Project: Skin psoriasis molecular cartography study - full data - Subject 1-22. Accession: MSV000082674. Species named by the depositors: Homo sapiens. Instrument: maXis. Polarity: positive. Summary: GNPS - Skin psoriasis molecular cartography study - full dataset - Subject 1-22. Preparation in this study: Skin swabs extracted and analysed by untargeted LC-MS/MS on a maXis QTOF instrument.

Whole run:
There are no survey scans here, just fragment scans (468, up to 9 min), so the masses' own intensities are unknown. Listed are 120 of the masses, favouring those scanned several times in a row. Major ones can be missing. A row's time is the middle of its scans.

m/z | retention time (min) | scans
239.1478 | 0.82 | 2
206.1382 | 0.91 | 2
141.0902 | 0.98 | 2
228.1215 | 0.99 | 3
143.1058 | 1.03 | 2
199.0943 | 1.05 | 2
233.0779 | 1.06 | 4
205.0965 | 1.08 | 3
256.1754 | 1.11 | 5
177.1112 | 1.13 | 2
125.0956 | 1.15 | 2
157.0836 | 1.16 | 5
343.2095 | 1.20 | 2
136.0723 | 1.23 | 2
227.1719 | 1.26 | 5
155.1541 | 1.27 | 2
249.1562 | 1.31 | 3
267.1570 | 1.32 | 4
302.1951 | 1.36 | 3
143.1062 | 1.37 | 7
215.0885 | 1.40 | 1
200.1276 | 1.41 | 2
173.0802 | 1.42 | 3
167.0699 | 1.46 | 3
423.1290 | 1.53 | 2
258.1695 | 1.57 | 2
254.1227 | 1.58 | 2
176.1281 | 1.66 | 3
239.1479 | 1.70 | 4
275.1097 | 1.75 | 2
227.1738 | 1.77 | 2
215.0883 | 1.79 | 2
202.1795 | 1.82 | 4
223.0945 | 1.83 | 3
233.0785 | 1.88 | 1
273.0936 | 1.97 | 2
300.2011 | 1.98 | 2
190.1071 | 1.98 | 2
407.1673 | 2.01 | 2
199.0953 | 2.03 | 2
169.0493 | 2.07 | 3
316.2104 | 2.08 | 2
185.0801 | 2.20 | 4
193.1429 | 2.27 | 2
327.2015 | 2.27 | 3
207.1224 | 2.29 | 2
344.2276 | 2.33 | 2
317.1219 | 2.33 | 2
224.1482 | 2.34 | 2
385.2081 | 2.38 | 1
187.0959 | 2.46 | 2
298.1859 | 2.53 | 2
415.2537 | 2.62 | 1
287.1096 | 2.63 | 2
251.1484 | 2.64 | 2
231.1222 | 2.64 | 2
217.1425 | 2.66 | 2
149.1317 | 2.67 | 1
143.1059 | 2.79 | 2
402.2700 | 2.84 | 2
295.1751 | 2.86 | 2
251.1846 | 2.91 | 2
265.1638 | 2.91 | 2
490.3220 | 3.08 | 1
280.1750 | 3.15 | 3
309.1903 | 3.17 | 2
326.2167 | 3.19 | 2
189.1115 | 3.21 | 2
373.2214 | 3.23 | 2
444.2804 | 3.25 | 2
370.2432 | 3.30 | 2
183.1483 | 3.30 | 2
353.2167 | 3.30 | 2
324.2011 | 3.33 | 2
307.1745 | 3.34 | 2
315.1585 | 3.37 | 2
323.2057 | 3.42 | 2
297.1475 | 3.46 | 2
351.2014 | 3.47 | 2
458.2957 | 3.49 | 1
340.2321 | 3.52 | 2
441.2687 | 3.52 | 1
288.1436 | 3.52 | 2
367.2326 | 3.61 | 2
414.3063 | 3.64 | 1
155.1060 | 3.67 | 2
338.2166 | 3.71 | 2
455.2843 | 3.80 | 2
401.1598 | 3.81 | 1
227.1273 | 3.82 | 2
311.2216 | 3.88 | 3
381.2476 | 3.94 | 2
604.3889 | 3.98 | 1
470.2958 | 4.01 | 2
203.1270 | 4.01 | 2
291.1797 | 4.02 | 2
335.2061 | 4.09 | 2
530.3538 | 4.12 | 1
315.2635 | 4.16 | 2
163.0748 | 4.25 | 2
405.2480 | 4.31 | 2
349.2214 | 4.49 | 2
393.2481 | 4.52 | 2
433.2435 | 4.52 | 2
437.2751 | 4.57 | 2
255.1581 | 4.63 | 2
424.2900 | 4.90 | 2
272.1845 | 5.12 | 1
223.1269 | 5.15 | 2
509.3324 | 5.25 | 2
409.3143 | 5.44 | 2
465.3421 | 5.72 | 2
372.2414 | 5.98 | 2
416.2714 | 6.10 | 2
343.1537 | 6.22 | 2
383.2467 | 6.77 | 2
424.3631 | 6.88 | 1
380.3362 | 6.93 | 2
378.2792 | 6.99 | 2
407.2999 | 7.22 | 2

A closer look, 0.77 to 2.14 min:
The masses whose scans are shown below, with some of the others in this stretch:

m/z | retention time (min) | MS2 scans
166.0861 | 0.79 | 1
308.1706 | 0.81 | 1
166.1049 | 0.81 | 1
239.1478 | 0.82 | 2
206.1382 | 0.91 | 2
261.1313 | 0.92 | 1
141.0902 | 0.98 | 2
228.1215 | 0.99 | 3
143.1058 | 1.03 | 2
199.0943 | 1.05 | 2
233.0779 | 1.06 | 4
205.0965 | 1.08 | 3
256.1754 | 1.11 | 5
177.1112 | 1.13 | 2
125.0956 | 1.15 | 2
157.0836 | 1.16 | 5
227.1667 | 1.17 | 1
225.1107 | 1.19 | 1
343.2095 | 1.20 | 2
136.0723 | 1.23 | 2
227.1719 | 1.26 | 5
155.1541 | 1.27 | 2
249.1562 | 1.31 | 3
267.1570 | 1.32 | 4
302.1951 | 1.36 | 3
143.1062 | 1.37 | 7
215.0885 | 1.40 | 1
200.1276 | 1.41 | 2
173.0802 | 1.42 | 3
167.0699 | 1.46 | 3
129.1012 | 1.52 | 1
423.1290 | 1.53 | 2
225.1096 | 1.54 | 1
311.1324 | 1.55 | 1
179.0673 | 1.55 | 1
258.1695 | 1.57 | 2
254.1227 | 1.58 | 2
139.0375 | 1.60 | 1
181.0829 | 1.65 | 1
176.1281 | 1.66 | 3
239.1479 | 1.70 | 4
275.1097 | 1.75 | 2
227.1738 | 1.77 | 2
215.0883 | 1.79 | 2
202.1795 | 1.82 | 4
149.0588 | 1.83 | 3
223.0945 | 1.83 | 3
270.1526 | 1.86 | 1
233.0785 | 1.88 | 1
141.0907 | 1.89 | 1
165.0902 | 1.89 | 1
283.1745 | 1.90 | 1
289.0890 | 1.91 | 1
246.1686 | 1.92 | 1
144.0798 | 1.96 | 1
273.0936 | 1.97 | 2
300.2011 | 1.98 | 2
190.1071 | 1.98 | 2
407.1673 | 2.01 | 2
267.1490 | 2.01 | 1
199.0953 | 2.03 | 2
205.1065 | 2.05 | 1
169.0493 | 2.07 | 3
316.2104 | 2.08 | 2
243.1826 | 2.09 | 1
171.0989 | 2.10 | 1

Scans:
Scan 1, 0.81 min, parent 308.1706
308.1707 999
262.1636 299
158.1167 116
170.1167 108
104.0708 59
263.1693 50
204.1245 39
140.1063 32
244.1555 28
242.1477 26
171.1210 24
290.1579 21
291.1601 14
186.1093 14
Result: Ion C13H26NO7+, likely [M+H]+ of C13H25NO7; structure open. Class: Carboxylic acids and derivatives.
Candidates for C13H25NO7 [M+H]+, with the chance of each: O=C(O)CCCCCCC(NCC(O)C(O)CO)C(=O)O (in silico): 22%; something else: 78%
Peak assignments: 104.0708 = C4H10NO2+; 140.1063 = C8H14NO+ (loss of C5H12O6); 158.1167 = C8H16NO2+ (loss of C5H10O5); 170.1167 = C9H16NO2+ (loss of C4H10O5); 244.1555 = C12H22NO4+ (loss of CH2O2 + H2O); 262.1636 = C12H24NO5+ (loss of CH2O2); 290.1579 = C13H24NO6+ (loss of H2O); 308.1707 = C13H26NO7+ (precursor)

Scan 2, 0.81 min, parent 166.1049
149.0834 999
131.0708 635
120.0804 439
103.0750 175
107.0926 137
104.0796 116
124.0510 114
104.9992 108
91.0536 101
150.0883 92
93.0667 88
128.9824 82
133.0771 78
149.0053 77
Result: Unknown.

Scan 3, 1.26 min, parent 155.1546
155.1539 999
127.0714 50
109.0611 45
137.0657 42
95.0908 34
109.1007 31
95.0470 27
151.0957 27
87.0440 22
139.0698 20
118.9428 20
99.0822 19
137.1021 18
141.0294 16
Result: Fragments with one fitting formula: 109.1007 C8H13+.

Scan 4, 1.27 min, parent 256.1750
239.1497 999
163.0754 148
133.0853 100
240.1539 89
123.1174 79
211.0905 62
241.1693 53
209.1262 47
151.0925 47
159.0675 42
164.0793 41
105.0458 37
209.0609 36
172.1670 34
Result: Fragments with one fitting formula: 123.1174 C9H15+.

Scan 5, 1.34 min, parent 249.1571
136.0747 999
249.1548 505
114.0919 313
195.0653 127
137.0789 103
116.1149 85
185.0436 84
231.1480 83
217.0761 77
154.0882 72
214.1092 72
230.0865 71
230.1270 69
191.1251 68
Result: Best ion formula, uncertain: C12H22N2NaO2+. This ion alone may not settle the call.
Peak assignments: 114.0919 = C6H12NO+ (loss of C6H10NNaO); 136.0747 = C8H10NO+; 231.1480 = C12H20N2NaO+ (loss of H2O); 249.1548 = C12H22N2NaO2+ (precursor)

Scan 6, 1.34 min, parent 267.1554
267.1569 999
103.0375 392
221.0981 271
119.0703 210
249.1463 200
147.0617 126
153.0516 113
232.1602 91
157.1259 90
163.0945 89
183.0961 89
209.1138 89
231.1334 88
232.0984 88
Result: Mass differences fit 2 H2O to 231.1334. Fragments with one fitting formula: 119.0703 C5H11O3+, 103.0375 C4H7O3+.

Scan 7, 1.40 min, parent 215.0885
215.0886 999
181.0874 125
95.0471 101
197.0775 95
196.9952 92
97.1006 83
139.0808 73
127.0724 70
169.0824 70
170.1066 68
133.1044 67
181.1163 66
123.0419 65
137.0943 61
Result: Mass differences fit H2O to 197.0775, CH2O2 to 169.0824.

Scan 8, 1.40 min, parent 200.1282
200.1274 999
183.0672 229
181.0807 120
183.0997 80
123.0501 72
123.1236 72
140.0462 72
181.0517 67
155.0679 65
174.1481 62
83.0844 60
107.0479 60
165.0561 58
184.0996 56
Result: Best ion formula, uncertain: C10H18NO3+.

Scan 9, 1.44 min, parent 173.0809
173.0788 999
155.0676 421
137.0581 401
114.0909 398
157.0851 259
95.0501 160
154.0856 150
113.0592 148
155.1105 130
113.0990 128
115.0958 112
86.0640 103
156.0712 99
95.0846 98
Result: Mass differences fit C2H4O2 to 113.0592. Fragments with one fitting formula: 95.0501 C6H7O+.

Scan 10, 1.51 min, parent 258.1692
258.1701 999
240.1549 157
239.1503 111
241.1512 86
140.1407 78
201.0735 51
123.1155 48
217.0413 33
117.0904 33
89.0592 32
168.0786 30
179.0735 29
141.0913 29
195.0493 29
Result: Fragments with one fitting formula: 141.0913 C8H13O2+, 89.0592 C4H9O2+. Often a marker: 89.0592 (polyethylene glycol unit); isomers are possible.

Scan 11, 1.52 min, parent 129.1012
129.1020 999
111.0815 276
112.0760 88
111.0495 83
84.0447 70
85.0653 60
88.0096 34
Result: Fragments with one fitting formula: 85.0653 C5H9O+, 84.0447 C4H6NO+. Often a marker: 84.0447 (glutamate or glutamine fragment); isomers are possible.

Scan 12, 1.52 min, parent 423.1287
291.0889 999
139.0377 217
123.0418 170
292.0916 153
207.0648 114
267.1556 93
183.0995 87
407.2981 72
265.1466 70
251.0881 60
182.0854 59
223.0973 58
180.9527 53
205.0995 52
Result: Composition C20H23O10+; not identified further. This scan alone may not settle the call.

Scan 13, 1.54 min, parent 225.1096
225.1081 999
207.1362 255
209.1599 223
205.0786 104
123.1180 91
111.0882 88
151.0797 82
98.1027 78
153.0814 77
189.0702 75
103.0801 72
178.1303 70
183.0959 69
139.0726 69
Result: Unknown.

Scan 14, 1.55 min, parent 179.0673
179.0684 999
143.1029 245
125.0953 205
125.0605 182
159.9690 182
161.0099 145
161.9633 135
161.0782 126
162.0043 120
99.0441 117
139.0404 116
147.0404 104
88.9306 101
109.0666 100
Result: Mass differences fit CH4O to 147.0404. Fragments with one fitting formula: 125.0605 C7H9O2+.

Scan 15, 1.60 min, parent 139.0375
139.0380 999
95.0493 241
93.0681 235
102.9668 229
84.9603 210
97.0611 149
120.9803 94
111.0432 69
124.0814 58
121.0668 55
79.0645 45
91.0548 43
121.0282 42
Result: Mass differences fit CO to 111.0432.

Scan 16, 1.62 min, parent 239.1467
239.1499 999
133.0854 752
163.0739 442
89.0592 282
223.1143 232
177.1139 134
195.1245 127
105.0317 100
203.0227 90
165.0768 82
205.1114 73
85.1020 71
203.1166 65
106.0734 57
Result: Best ion formula, uncertain: C10H23O6+. This scan alone may not settle the call.

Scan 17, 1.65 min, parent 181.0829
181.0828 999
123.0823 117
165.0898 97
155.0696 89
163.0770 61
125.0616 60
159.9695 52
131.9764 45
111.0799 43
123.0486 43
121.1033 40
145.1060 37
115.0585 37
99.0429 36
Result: Best ion formula, uncertain: C8H14NaO3+. This ion alone may not settle the call.

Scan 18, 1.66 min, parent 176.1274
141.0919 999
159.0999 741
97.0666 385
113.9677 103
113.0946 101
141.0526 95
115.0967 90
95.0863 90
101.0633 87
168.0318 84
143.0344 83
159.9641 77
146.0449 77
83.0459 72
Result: Composition C8H18NO3+; not identified further. This scan alone may not settle the call.

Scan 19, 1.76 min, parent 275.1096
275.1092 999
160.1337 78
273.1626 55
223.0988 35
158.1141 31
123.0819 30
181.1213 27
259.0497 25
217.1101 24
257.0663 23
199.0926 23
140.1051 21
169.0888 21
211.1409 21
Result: Unassigned.

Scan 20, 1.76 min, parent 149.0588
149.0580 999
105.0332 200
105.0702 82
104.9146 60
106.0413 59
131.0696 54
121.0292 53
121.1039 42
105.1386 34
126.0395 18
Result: Ion C9H9O2+, likely [M+H]+ of C9H8O2; structure open.
Peak assignments: 105.0332 = C7H5O+ (loss of C2H4O); 105.0702 = C8H9+ (loss of CO2); 106.0413 = C7H6O+•; 121.0292 = C7H5O2+ (loss of C2H4); 149.0580 = C9H9O2+ (precursor)

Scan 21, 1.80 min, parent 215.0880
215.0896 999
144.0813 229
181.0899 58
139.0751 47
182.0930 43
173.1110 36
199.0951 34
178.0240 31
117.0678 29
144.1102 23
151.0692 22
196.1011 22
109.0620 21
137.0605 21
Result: Unassigned.

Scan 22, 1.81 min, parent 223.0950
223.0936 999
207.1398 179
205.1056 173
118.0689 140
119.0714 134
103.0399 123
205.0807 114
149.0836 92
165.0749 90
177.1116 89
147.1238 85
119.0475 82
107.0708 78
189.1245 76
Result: Fragments with one fitting formula: 147.1238 C5H15N4O+.

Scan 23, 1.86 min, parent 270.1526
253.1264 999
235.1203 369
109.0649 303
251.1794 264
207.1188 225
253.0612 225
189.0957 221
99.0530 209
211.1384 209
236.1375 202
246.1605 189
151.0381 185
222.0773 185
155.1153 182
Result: Mass differences fit NH3 to 253.1264.

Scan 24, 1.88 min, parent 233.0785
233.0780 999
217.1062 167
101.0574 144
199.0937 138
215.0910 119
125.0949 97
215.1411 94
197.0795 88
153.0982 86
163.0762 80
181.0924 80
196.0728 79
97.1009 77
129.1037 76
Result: Fragments with one fitting formula: 97.1009 C7H13+.

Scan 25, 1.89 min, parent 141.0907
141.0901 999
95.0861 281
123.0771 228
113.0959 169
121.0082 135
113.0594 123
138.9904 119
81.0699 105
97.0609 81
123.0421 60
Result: Ion C8H13O2+, likely [M+H]+ of C8H12O2; structure open.
Candidates for C8H12O2 [M+H]+, with the chance of each: 3-ethyl-2-hydroxy-4-methylcyclopent-2-en-1-one, CCC1=C(O)C(=O)CC1C: 20%; 4-Ethyl-2-hydroxy-3-methyl-2-cyclopenten-1-one, CCC1CC(=O)C(O)=C1C: 8%; 2-methylcyclopentane-1,1-dicarbaldehyde, CC1CCCC1(C=O)C=O: 5%; 3-Propyl-1,2-cyclopentanedione, CCCC1CCC(=O)C1=O: 3%; something else: 64%
Peak assignments: 81.0699 = C6H9+ (loss of C2H4O2); 95.0861 = C7H11+ (loss of CH2O2); 113.0594 = C6H9O2+ (loss of C2H4); 113.0959 = C7H13O+ (loss of CO); 141.0901 = C8H13O2+ (precursor)

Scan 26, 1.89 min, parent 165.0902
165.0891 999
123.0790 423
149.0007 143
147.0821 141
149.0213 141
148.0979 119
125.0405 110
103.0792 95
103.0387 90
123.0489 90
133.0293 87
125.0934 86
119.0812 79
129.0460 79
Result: Mass differences fit C2H2O to 123.0790.

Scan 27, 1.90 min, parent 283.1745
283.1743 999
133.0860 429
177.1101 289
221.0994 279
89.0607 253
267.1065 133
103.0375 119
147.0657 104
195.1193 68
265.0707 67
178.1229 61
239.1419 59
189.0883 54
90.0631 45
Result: Tentatively Hexaethylene glycol, OCCOCCOCCOCCOCCOCCO (C12H26O7, [M+H]+).

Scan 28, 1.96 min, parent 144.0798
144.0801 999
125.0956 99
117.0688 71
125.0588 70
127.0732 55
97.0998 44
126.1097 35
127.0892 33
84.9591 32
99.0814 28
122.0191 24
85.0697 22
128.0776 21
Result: Mass differences fit HCN to 117.0688. Fragments with one fitting formula: 99.0814 C6H11O+.

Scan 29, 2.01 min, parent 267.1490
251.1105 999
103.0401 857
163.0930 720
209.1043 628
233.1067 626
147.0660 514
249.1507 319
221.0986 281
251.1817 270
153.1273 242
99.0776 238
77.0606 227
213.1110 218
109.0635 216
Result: Fragments with one fitting formula: 77.0606 C3H9O2+.

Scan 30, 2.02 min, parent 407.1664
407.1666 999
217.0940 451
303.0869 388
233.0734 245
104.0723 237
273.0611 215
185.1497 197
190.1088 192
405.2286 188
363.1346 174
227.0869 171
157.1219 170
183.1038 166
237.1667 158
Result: Unknown.

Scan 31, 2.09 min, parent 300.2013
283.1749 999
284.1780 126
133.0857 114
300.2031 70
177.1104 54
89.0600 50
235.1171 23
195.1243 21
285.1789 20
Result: Appears at about the same time as scan 27, and the two masses fit one molecule, C12H26O7, as [M+H]+ there and [M+NH4]+ here. Best structure, with high confidence: Hexaethylene glycol, OCCOCCOCCOCCOCCOCCO (C12H26O7, [M+NH4]+). Class: Organooxygen compounds.
Candidates for C12H26O7 [M+NH4]+, with the chance of each: Hexaethylene glycol, OCCOCCOCCOCCOCCOCCO: 96%; something else: 4%
Peak assignments: 89.0600 = C4H9O2+; 133.0857 = C6H13O3+; 283.1749 = C12H27O7+ (loss of NH3); 300.2031 = C12H30NO7+ (precursor)

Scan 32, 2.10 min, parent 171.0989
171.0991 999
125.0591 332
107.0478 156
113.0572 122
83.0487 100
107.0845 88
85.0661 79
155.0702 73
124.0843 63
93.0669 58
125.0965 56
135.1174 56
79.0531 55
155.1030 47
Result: No annotation.

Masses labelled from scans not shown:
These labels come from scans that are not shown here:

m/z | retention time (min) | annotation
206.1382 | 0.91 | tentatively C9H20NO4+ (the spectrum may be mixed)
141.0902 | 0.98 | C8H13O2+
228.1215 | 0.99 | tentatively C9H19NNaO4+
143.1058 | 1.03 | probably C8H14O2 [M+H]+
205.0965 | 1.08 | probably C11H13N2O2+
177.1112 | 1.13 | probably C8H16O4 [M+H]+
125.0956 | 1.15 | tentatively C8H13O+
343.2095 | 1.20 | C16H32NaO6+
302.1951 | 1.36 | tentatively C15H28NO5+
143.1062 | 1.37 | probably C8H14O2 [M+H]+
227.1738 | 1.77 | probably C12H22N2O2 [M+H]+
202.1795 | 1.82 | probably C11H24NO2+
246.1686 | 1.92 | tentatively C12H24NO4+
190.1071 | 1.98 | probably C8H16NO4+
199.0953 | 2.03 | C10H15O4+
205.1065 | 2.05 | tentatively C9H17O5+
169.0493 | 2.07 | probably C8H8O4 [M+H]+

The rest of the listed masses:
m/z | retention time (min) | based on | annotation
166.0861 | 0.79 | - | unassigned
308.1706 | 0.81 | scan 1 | probably C13H25NO7 [M+H]+
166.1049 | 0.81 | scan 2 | unassigned
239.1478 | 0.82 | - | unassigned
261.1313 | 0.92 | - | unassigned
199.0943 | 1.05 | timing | probably [M+Na]+ of the molecule that gives 177.1112 (C8H16O4)
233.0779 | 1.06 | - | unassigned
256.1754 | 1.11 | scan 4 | unassigned
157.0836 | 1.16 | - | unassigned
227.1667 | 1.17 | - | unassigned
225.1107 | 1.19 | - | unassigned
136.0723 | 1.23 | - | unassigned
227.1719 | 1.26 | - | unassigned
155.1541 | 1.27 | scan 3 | unassigned
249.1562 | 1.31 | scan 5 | tentatively C12H22N2NaO2+
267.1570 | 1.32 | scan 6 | unassigned
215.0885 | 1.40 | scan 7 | unassigned
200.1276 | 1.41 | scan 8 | tentatively C10H18NO3+
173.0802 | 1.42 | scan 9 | unassigned
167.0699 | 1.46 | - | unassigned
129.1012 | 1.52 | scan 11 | unassigned
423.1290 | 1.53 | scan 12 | probably C20H23O10+
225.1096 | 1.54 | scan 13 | unassigned
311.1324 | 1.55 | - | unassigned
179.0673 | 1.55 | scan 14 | unassigned
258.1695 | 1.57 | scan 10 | unassigned
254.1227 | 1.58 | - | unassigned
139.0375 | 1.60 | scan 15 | unassigned
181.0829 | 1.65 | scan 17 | tentatively C8H14NaO3+
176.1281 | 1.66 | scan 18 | probably C8H18NO3+
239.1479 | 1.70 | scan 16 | tentatively C10H23O6+
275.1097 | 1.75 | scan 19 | unassigned
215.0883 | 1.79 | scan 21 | unassigned
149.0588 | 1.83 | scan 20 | probably C9H8O2 [M+H]+
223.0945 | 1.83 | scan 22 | unassigned
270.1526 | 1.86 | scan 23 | unassigned
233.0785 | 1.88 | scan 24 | unassigned
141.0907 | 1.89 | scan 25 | probably C8H12O2 [M+H]+
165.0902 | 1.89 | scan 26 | unassigned
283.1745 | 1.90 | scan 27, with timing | probably [M+H]+ of the molecule that gives 300.2011 (Hexaethylene glycol), usually a lab contaminant
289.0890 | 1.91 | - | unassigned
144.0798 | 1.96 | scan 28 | unassigned
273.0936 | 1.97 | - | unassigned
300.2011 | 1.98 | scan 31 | Hexaethylene glycol, C12H26O7 [M+NH4]+, usually a lab contaminant
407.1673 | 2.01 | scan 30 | unassigned
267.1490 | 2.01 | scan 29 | unassigned
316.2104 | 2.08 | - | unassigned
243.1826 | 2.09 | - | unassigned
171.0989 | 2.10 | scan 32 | unassigned

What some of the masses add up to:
- At 1.13 min, 2 masses probably come from one molecule, C8H16O4: 177.1112 [M+H]+ and 199.0943 [M+Na]+.
- At 1.98 min, 2 masses probably come from one molecule, Hexaethylene glycol (C12H26O7), usually a lab contaminant: 300.2011 [M+NH4]+ and 283.1745 [M+H]+.